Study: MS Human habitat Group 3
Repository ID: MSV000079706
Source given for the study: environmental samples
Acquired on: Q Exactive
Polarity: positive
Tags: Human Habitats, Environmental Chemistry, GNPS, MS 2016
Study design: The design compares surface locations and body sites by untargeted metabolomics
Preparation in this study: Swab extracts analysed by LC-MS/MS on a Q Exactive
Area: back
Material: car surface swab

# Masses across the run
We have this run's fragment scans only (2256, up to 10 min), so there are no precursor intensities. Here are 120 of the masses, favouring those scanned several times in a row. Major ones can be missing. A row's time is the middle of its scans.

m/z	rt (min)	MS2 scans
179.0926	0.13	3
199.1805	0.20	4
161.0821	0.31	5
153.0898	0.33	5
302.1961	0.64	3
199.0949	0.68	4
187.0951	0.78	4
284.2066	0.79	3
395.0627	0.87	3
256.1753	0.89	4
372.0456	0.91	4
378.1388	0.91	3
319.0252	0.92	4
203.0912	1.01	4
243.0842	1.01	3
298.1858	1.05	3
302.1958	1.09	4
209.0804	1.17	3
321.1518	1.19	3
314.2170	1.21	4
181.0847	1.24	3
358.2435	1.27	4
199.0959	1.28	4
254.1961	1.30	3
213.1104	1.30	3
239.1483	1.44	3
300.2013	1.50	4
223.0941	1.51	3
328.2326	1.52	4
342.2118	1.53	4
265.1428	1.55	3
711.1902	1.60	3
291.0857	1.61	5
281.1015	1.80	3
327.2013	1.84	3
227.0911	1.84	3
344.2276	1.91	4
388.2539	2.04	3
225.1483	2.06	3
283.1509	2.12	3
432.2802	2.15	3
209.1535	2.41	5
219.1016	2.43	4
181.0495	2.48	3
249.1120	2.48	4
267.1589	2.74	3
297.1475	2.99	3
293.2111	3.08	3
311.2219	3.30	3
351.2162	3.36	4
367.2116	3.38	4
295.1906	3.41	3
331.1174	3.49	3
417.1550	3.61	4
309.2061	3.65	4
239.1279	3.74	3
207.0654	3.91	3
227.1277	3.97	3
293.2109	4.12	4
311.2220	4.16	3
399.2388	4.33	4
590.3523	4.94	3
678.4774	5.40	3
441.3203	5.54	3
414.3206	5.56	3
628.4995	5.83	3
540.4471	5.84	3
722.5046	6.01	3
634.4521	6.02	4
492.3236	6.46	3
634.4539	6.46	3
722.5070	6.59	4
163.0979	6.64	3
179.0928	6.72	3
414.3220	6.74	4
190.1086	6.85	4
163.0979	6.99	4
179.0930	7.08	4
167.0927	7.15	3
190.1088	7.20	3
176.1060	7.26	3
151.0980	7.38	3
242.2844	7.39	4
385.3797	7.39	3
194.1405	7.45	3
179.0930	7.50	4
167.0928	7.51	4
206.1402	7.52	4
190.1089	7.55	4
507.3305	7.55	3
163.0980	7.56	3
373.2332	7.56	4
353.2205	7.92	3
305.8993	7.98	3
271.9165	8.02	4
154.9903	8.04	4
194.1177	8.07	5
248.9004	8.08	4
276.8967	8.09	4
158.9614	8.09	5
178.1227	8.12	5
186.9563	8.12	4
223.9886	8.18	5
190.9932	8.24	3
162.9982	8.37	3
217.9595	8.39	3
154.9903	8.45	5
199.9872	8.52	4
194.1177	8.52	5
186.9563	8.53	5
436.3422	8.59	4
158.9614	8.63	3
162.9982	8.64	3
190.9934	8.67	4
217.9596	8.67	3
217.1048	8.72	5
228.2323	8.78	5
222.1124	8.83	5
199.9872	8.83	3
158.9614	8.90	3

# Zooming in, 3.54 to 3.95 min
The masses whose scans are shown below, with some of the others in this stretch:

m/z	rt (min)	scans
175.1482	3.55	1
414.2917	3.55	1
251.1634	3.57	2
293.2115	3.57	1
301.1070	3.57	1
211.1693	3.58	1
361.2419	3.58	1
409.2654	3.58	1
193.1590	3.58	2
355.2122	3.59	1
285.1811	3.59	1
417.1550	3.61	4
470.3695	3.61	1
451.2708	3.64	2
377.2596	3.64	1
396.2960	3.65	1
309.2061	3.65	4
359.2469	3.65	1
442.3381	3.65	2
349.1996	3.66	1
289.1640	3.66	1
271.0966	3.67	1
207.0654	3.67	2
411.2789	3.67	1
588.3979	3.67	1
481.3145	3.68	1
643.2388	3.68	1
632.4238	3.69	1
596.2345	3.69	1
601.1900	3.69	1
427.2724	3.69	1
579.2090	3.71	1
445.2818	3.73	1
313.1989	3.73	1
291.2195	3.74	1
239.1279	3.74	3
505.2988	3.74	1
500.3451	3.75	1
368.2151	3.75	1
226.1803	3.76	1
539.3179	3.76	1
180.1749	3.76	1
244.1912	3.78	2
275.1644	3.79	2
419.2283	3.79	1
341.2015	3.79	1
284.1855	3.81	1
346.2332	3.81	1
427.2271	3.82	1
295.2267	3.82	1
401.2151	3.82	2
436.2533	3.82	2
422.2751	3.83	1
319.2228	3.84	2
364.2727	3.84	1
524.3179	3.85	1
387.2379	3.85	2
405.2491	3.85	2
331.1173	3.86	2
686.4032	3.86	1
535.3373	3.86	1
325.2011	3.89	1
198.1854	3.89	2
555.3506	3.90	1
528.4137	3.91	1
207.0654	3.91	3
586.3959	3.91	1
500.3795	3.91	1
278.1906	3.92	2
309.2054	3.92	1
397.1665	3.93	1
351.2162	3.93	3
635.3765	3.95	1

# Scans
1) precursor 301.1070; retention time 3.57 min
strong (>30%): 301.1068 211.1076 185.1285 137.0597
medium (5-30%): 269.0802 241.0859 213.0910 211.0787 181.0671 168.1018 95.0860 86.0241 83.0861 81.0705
Best ion formula, uncertain: C17H17O5+.

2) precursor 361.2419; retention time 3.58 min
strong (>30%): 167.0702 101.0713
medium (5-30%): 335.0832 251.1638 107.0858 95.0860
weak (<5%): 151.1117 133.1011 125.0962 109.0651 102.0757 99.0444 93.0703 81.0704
By mass alone: 107.0858 C8H11+, 101.0713 C4H9N2O+, 95.0860 C7H11+. No formula scored well. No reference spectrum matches.

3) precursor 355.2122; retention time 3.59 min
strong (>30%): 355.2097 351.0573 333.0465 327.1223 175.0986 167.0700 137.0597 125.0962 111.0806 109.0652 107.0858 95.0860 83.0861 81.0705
By mass alone: 125.0962 C8H13O+, 111.0806 C7H11O+, 109.0652 C7H9O+, 107.0858 C8H11+, 95.0860 C7H11+, 83.0861 C6H11+, 81.0705 C6H9+. No formula scored well. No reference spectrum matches.

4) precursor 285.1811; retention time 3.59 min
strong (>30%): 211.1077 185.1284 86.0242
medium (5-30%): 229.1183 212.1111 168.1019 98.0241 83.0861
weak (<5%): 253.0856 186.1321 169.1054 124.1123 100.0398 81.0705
Ion C14H25N2O4+, likely [M+H]+ of C14H24N2O4; structure open. Confidence 0.83.
Annotated peaks:
  229.1183 C10H17N2O4+
  211.1077 C10H15N2O3+
  185.1284 C9H17N2O2+
  168.1019 C9H14NO2+
  98.0241 C4H4NO2+
  86.0242 C3H4NO2+
  83.0861 C6H11+

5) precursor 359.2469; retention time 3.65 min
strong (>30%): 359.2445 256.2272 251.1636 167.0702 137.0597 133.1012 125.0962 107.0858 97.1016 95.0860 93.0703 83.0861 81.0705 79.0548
By mass alone: 125.0962 C8H13O+, 107.0858 C8H11+, 97.1016 C7H13+, 95.0860 C7H11+, 93.0703 C7H9+, 83.0861 C6H11+, 81.0705 C6H9+, 79.0548 C6H7+. No formula scored well. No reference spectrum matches.

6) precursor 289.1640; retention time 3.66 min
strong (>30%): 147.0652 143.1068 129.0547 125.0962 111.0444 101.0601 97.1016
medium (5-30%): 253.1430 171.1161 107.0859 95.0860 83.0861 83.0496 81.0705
Composition C14H25O6+; not identified further. Confidence 0.99.
Annotated peaks:
  253.1430 C14H21O4+
  147.0652 C6H11O4+
  143.1068 C8H15O2+
  129.0547 C6H9O3+
  125.0962 C8H13O+
  111.0444 C6H7O2+
  107.0859 C8H11+
  101.0601 C5H9O2+
  97.1016 C7H13+
  95.0860 C7H11+
  83.0861 C6H11+
  83.0496 C5H7O+
  81.0705 C6H9+

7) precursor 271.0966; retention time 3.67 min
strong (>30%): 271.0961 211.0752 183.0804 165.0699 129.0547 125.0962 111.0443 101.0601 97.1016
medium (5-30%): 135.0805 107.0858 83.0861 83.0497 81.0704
Ion C16H15O4+, likely [M+H]+ of C16H14O4; structure open. Confidence 0.74.
Annotated peaks:
  271.0961 precursor
  211.0752 C14H11O2+
  183.0804 C13H11O+
  165.0699 C13H9+
  129.0547 C6H9O3+
  111.0443 C6H7O2+
  107.0858 C8H11+
  101.0601 C5H9O2+
  83.0497 C5H7O+
  81.0704 C6H9+
Chance of each structure for C16H14O4 [M+H]+:
  COc1cc(C=Cc2ccc(O)c(C=O)c2)ccc1O: 11%
  COc1cc(C=Cc2ccc(O)cc2)cc(C=O)c1O (in silico): 5%
  none of these: 84%

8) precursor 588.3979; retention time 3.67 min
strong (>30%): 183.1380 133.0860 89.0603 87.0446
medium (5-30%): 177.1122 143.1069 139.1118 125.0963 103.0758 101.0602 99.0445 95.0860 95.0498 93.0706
Best ion formula, uncertain: C27H58NO12+. This spectrum alone may not be enough to confirm it. Confidence 0.63.
Annotated peaks:
  183.1380 C11H19O2+
  143.1069 C8H15O2+
  139.1118 C9H15O+
  125.0963 C8H13O+
  103.0758 C5H11O2+
  101.0602 C5H9O2+
  99.0445 C5H7O2+
  95.0860 C7H11+
  95.0498 C6H7O+
  93.0706 C7H9+
  89.0603 C4H9O2+
  87.0446 C4H7O2+

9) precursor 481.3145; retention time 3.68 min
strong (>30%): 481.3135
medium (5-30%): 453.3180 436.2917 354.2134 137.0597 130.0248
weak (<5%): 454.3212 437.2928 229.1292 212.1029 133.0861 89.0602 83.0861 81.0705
Best ion formula, uncertain: C25H46NaO7+. This spectrum alone may not be enough to confirm it. Confidence 0.55.
Annotated peaks:
  481.3135 precursor
  453.3180 C24H46NaO6+
  137.0597 C8H9O2+
  83.0861 C6H11+
  81.0705 C6H9+

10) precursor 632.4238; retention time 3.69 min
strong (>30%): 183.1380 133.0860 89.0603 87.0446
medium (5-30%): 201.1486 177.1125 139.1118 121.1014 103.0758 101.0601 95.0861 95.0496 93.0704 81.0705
Ion C29H62NO13+, likely [M+NH4]+ of C29H58O13; structure open. Confidence 0.92.
Annotated peaks:
  201.1486 C11H21O3+
  183.1380 C11H19O2+
  139.1118 C9H15O+
  121.1014 C9H13+
  103.0758 C5H11O2+
  101.0601 C5H9O2+
  95.0861 C7H11+
  95.0496 C6H7O+
  93.0704 C7H9+
  89.0603 C4H9O2+
  87.0446 C4H7O2+
  81.0705 C6H9+

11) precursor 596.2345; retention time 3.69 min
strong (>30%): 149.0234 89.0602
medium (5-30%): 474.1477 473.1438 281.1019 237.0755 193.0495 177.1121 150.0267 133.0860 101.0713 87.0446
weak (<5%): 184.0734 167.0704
Ion C28H38NO13+, likely [M+NH4]+ of C28H34O13; structure open. Confidence 0.96.
Annotated peaks:
  281.1019 C14H17O6+
  237.0755 C12H13O5+
  193.0495 C10H9O4+
  167.0704 C9H11O3+
  149.0234 C8H5O3+
  89.0602 C4H9O2+
  87.0446 C4H7O2+
Chance of each structure for C28H34O13 [M+NH4]+:
  O=C(OCCOCCO)c1ccccc1C(=O)OCCOCCOC(=O)c1ccccc1C(=O)OCCOCCO: 27%
  none of these: 73%

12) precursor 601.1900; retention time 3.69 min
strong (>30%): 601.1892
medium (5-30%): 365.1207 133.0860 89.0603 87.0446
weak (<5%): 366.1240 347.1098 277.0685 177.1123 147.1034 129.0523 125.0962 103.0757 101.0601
Elutes with scan 11, and the two masses fit one molecule, C28H34O13, as [M+NH4]+ there and [M+Na]+ here. [M+Na]+ of C28H34O13; best candidate, uncertain: O=C(OCCOCCO)c1ccccc1C(=O)OCCOCCOC(=O)c1ccccc1C(=O)OCCOCCO. Confidence 0.56.
Annotated peaks:
  601.1892 precursor
  365.1207 C16H22NaO8+
  347.1098 C16H20NaO7+
  277.0685 C12H14NaO6+
  129.0523 C4H10NaO3+
  125.0962 C8H13O+
  103.0757 C5H11O2+
  101.0601 C5H9O2+
  89.0603 C4H9O2+
  87.0446 C4H7O2+
Chance of each structure for C28H34O13 [M+Na]+:
  O=C(OCCOCCO)c1ccccc1C(=O)OCCOCCOC(=O)c1ccccc1C(=O)OCCOCCO: 56%
  none of these: 44%

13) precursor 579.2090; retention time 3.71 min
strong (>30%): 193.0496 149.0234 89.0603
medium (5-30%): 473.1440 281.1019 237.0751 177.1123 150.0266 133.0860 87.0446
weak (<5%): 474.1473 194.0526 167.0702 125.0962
Elutes with scan 12, and the two masses fit one molecule, C28H34O13, as [M+Na]+ there and [M+H]+ here. So this ion is probably C28H35O13+.
Annotated peaks:
  473.1440 C24H25O10+
  281.1019 C14H17O6+
  237.0751 C12H13O5+
  193.0496 C10H9O4+
  167.0702 C9H11O3+
  149.0234 C8H5O3+
  125.0962 C8H13O+
  89.0603 C4H9O2+
  87.0446 C4H7O2+
Chance of each structure for C28H34O13 [M+H]+:
  O=C(OCCOCCO)c1ccccc1C(=O)OCCOCCOC(=O)c1ccccc1C(=O)OCCOCCO: 25%
  none of these: 75%

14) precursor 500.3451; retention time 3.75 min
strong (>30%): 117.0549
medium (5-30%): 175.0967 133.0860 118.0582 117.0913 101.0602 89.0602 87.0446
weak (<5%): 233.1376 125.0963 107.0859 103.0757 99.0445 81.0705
Ion C23H50NO10+, likely [M+NH4]+ of C23H46O10; structure open. Confidence 0.93.
Annotated peaks:
  175.0967 C8H15O4+
  117.0913 C6H13O2+
  117.0549 C5H9O3+
  101.0602 C5H9O2+
  89.0602 C4H9O2+
  87.0446 C4H7O2+
Chance of each structure for C23H46O10 [M+NH4]+:
  CC(O)COC(C)COC(C)COC(C)COC(C)COC(C)COC(C)COCC(=O)O (in silico): 7%
  CC(CO)OCC(C)OCC(C)OCC(C)OCC(C)OCC(C)OCC(C)OCC(=O)O (in silico): 4%
  none of these: 89%

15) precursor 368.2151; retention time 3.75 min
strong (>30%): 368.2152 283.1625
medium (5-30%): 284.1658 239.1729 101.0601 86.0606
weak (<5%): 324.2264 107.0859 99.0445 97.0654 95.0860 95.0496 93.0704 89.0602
Losses from the precursor: CO2 to 324.2264, C5H7NO3 to 239.1729. By mass alone: 107.0859 C8H11+, 101.0601 C5H9O2+, 99.0445 C5H7O2+, 97.0654 C6H9O+, 95.0860 C7H11+, 95.0496 C6H7O+, 93.0704 C7H9+, 89.0602 C4H9O2+, 86.0606 C4H8NO+. No formula scored well. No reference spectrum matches.

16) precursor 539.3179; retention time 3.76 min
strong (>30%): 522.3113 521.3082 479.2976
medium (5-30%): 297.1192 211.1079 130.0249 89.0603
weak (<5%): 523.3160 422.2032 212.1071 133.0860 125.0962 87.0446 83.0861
Best ion formula, uncertain: C27H48NaO9+. Confidence 0.60.
Annotated peaks:
  521.3082 C27H46NaO8+
  479.2976 C25H44NaO7+
  297.1192 C11H21O9+
  89.0603 C4H9O2+
  87.0446 C4H7O2+

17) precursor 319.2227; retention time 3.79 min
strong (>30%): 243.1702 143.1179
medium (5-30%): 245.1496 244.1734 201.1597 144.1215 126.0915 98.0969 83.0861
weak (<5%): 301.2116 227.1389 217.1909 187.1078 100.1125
Formula only (level 4): C15H30N2O5, [M+H]+.
Annotated peaks:
  245.1496 C11H21N2O4+
  243.1702 C12H23N2O3+
  201.1597 C10H21N2O2+
  143.1179 C7H15N2O+
  126.0915 C7H12NO+
  98.0969 C6H12N+
  83.0861 C6H11+

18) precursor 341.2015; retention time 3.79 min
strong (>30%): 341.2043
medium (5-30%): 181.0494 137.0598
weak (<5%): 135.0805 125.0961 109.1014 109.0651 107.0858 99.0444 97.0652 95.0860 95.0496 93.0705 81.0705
By mass alone: 125.0961 C8H13O+, 109.1014 C8H13+, 109.0651 C7H9O+, 107.0858 C8H11+, 99.0444 C5H7O2+, 97.0652 C6H9O+, 95.0860 C7H11+, 95.0496 C6H7O+, 93.0705 C7H9+, 81.0705 C6H9+. No formula scored well. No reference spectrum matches.

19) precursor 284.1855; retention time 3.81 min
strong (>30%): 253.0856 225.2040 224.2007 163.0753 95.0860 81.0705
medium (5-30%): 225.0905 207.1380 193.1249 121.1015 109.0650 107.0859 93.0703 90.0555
Composition C15H26NO4+; not identified further. Confidence 0.99.
Annotated peaks:
  207.1380 C13H19O2+
  121.1015 C9H13+
  109.0650 C7H9O+
  107.0859 C8H11+
  95.0860 C7H11+
  93.0703 C7H9+
  81.0705 C6H9+

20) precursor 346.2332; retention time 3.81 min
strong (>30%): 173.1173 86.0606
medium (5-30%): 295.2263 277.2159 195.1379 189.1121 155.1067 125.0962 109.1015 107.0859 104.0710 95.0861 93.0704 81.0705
By mass alone: 173.1173 C9H17O3+, 155.1067 C9H15O2+, 125.0962 C8H13O+, 109.1015 C8H13+, 107.0859 C8H11+, 104.0710 C4H10NO2+, 95.0861 C7H11+, 93.0704 C7H9+, 86.0606 C4H8NO+, 81.0705 C6H9+. Ranked ion formulas (unconfirmed): C16H32N3O5+, score 0.43. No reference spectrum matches.

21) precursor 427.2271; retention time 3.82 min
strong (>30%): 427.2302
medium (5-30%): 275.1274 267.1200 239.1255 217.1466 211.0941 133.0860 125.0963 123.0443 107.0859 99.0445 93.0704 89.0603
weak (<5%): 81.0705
By mass alone: 125.0963 C8H13O+, 123.0443 C7H7O2+, 107.0859 C8H11+, 99.0445 C5H7O2+, 93.0704 C7H9+, 89.0603 C4H9O2+, 81.0705 C6H9+. Often a marker: 89.0603 (polyethylene glycol unit); isomers are possible. No formula scored well. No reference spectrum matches.

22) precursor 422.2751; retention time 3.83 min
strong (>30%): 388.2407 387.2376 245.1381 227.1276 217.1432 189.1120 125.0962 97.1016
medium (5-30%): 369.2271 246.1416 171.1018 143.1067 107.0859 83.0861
Best ion formula, uncertain: C20H40NO8+.
Annotated peaks:
  387.2376 C20H35O7+
  369.2271 C20H33O6+
  245.1381 C12H21O5+
  227.1276 C12H19O4+
  217.1432 C11H21O4+
  189.1120 C9H17O4+
  171.1018 C9H15O3+
  143.1067 C8H15O2+
  125.0962 C8H13O+
  107.0859 C8H11+
  97.1016 C7H13+
  83.0861 C6H11+

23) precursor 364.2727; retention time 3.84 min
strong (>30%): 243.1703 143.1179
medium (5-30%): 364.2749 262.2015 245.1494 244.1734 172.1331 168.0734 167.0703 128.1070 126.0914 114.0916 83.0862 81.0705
By mass alone: 143.1179 C7H15N2O+, 128.1070 C7H14NO+, 126.0914 C7H12NO+, 114.0916 C6H12NO+, 83.0862 C6H11+, 81.0705 C6H9+. No formula scored well. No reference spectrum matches.

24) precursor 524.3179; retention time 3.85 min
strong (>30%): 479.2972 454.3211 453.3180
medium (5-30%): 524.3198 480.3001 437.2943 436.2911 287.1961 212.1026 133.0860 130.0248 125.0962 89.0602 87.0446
Losses from the precursor: CH3NO to 479.2972. By mass alone: 125.0962 C8H13O+, 89.0602 C4H9O2+, 87.0446 C4H7O2+. Often a marker: 89.0602 (polyethylene glycol unit); isomers are possible. No formula scored well. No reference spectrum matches.

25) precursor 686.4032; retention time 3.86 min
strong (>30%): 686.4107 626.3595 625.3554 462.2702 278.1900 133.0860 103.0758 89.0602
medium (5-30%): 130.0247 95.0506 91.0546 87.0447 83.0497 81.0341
By mass alone: 103.0758 C5H11O2+, 91.0546 C7H7+, 89.0602 C4H9O2+, 87.0447 C4H7O2+, 83.0497 C5H7O+, 81.0341 C5H5O+. Often a marker: 91.0546 (benzyl or tropylium), 89.0602 (polyethylene glycol unit); isomers are possible. No formula scored well. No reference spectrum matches.

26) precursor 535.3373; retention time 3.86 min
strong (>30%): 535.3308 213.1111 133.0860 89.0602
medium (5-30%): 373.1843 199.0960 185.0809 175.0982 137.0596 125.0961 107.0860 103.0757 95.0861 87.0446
By mass alone: 125.0961 C8H13O+, 107.0860 C8H11+, 103.0757 C5H11O2+, 95.0861 C7H11+, 89.0602 C4H9O2+, 87.0446 C4H7O2+. Often a marker: 89.0602 (polyethylene glycol unit); isomers are possible. No formula scored well. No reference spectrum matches.

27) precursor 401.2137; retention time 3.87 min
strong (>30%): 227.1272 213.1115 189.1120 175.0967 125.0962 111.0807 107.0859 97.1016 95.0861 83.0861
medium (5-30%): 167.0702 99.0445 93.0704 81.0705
By mass alone: 125.0962 C8H13O+, 111.0807 C7H11O+, 107.0859 C8H11+, 99.0445 C5H7O2+, 97.1016 C7H13+, 95.0861 C7H11+, 93.0704 C7H9+, 83.0861 C6H11+, 81.0705 C6H9+. No formula scored well. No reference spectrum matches.

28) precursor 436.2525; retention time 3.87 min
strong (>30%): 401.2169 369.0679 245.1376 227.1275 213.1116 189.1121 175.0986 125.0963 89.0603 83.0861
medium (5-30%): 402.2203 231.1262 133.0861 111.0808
Best ion formula, uncertain: C20H38NO9+. Confidence 0.85.
Annotated peaks:
  401.2169 C20H33O8+
  231.1262 C14H17NO2+•
  227.1275 C12H19O4+
  213.1116 C11H17O4+
  189.1121 C9H17O4+
  175.0986 C11H13NO+•
  125.0963 C8H13O+
  111.0808 C7H11O+
  89.0603 C4H9O2+
  83.0861 C6H11+

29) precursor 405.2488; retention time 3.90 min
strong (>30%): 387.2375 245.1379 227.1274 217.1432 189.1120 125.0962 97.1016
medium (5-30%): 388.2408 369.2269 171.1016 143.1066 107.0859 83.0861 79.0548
Best ion formula, uncertain: C20H37O8+.
Annotated peaks:
  387.2375 C20H35O7+
  369.2269 C20H33O6+
  245.1379 C12H21O5+
  227.1274 C12H19O4+
  217.1432 C11H21O4+
  189.1120 C9H17O4+
  171.1016 C9H15O3+
  143.1066 C8H15O2+
  125.0962 C8H13O+
  107.0859 C8H11+
  97.1016 C7H13+
  83.0861 C6H11+
  79.0548 C6H7+

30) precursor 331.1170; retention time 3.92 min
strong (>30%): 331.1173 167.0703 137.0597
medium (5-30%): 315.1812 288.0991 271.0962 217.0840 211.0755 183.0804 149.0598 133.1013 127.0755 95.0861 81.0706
Ion C18H19O6+, likely [M+H]+ of C18H18O6; structure open. Confidence 0.79.
Annotated peaks:
  331.1173 precursor
  288.0991 C16H16O5+•
  271.0962 C16H15O4+
  211.0755 C14H11O2+
  183.0804 C13H11O+
  167.0703 C9H11O3+
  149.0598 C9H9O2+
  137.0597 C8H9O2+
  127.0755 C7H11O2+
  95.0861 C7H11+
  81.0706 C6H9+

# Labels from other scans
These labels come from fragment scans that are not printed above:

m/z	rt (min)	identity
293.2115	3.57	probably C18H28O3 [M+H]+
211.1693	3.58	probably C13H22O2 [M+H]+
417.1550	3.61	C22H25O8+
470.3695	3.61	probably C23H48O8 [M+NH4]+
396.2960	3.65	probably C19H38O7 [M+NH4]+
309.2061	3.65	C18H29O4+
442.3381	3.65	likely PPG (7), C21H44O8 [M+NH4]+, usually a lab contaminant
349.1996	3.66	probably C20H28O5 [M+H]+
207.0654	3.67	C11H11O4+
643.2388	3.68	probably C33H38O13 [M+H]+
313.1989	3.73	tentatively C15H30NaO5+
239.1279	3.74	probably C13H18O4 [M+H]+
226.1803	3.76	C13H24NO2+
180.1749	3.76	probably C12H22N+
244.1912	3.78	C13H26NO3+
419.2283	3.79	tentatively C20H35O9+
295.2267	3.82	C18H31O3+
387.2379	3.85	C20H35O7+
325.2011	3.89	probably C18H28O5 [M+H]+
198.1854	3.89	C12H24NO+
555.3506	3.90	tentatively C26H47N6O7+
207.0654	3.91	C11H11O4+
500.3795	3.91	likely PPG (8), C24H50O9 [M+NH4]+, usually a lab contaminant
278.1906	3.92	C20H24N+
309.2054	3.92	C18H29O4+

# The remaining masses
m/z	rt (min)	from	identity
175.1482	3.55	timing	probably [M+H-2H2O]+ of the molecule that gives 211.1693 (C13H22O2)
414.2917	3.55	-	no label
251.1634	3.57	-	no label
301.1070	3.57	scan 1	tentatively C17H17O5+
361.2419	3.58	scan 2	no label
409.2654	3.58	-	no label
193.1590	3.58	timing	probably [M+H-H2O]+ of the molecule that gives 211.1693 (C13H22O2)
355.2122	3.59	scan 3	no label
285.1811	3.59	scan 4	probably C14H24N2O4 [M+H]+
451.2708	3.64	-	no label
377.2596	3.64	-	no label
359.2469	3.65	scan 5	no label
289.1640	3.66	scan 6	C14H25O6+
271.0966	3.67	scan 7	probably C16H14O4 [M+H]+
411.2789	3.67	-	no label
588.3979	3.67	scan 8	tentatively C27H58NO12+
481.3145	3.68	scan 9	tentatively C25H46NaO7+
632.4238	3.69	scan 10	probably C29H58O13 [M+NH4]+
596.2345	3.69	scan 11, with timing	probably [M+NH4]+ of the molecule that gives 601.1900 (C28H34O13), usually a lab contaminant
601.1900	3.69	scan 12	tentatively O=C(OCCOCCO)c1ccccc1C(=O)OCCOCCOC(=O)c1ccccc1C(=O)OCCOCCO, C28H34O13 [M+Na]+, usually a lab contaminant
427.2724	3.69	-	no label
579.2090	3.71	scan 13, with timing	probably [M+H]+ of the molecule that gives 601.1900 (C28H34O13), usually a lab contaminant
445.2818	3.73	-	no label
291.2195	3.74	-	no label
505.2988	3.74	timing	probably [M+Na]+ of the molecule that gives 500.3451 (C23H46O10)
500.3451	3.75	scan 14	probably C23H46O10 [M+NH4]+
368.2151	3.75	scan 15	no label
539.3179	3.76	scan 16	tentatively C27H48NaO9+
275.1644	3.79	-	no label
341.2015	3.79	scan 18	no label
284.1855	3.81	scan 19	C15H26NO4+
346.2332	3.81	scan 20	no label
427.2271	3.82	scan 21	no label
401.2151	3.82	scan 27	no label
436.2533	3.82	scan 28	tentatively C20H38NO9+
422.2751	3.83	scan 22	tentatively C20H40NO8+
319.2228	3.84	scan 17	probably C15H30N2O5 [M+H]+
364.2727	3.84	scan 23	no label
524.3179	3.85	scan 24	no label
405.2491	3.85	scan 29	tentatively C20H37O8+
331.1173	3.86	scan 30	probably C18H18O6 [M+H]+
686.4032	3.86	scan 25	no label
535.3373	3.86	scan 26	no label
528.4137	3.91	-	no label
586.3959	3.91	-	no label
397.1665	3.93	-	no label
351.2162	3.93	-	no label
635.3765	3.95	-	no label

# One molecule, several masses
- At 3.58 min, 3 masses probably come from one molecule, C13H22O2: 211.1693 [M+H]+, 193.1590 [M+H-H2O]+ and 175.1482 [M+H-2H2O]+.
- At 3.69 min, 3 masses probably come from one molecule, tentatively O=C(OCCOCCO)c1ccccc1C(=O)OCCOCCOC(=O)c1ccccc1C(=O)OCCOCCO (C28H34O13), usually a lab contaminant: 601.1900 [M+Na]+, 579.2090 [M+H]+ and 596.2345 [M+NH4]+.
- At 3.75 min, 2 masses probably come from one molecule, C23H46O10: 500.3451 [M+NH4]+ and 505.2988 [M+Na]+.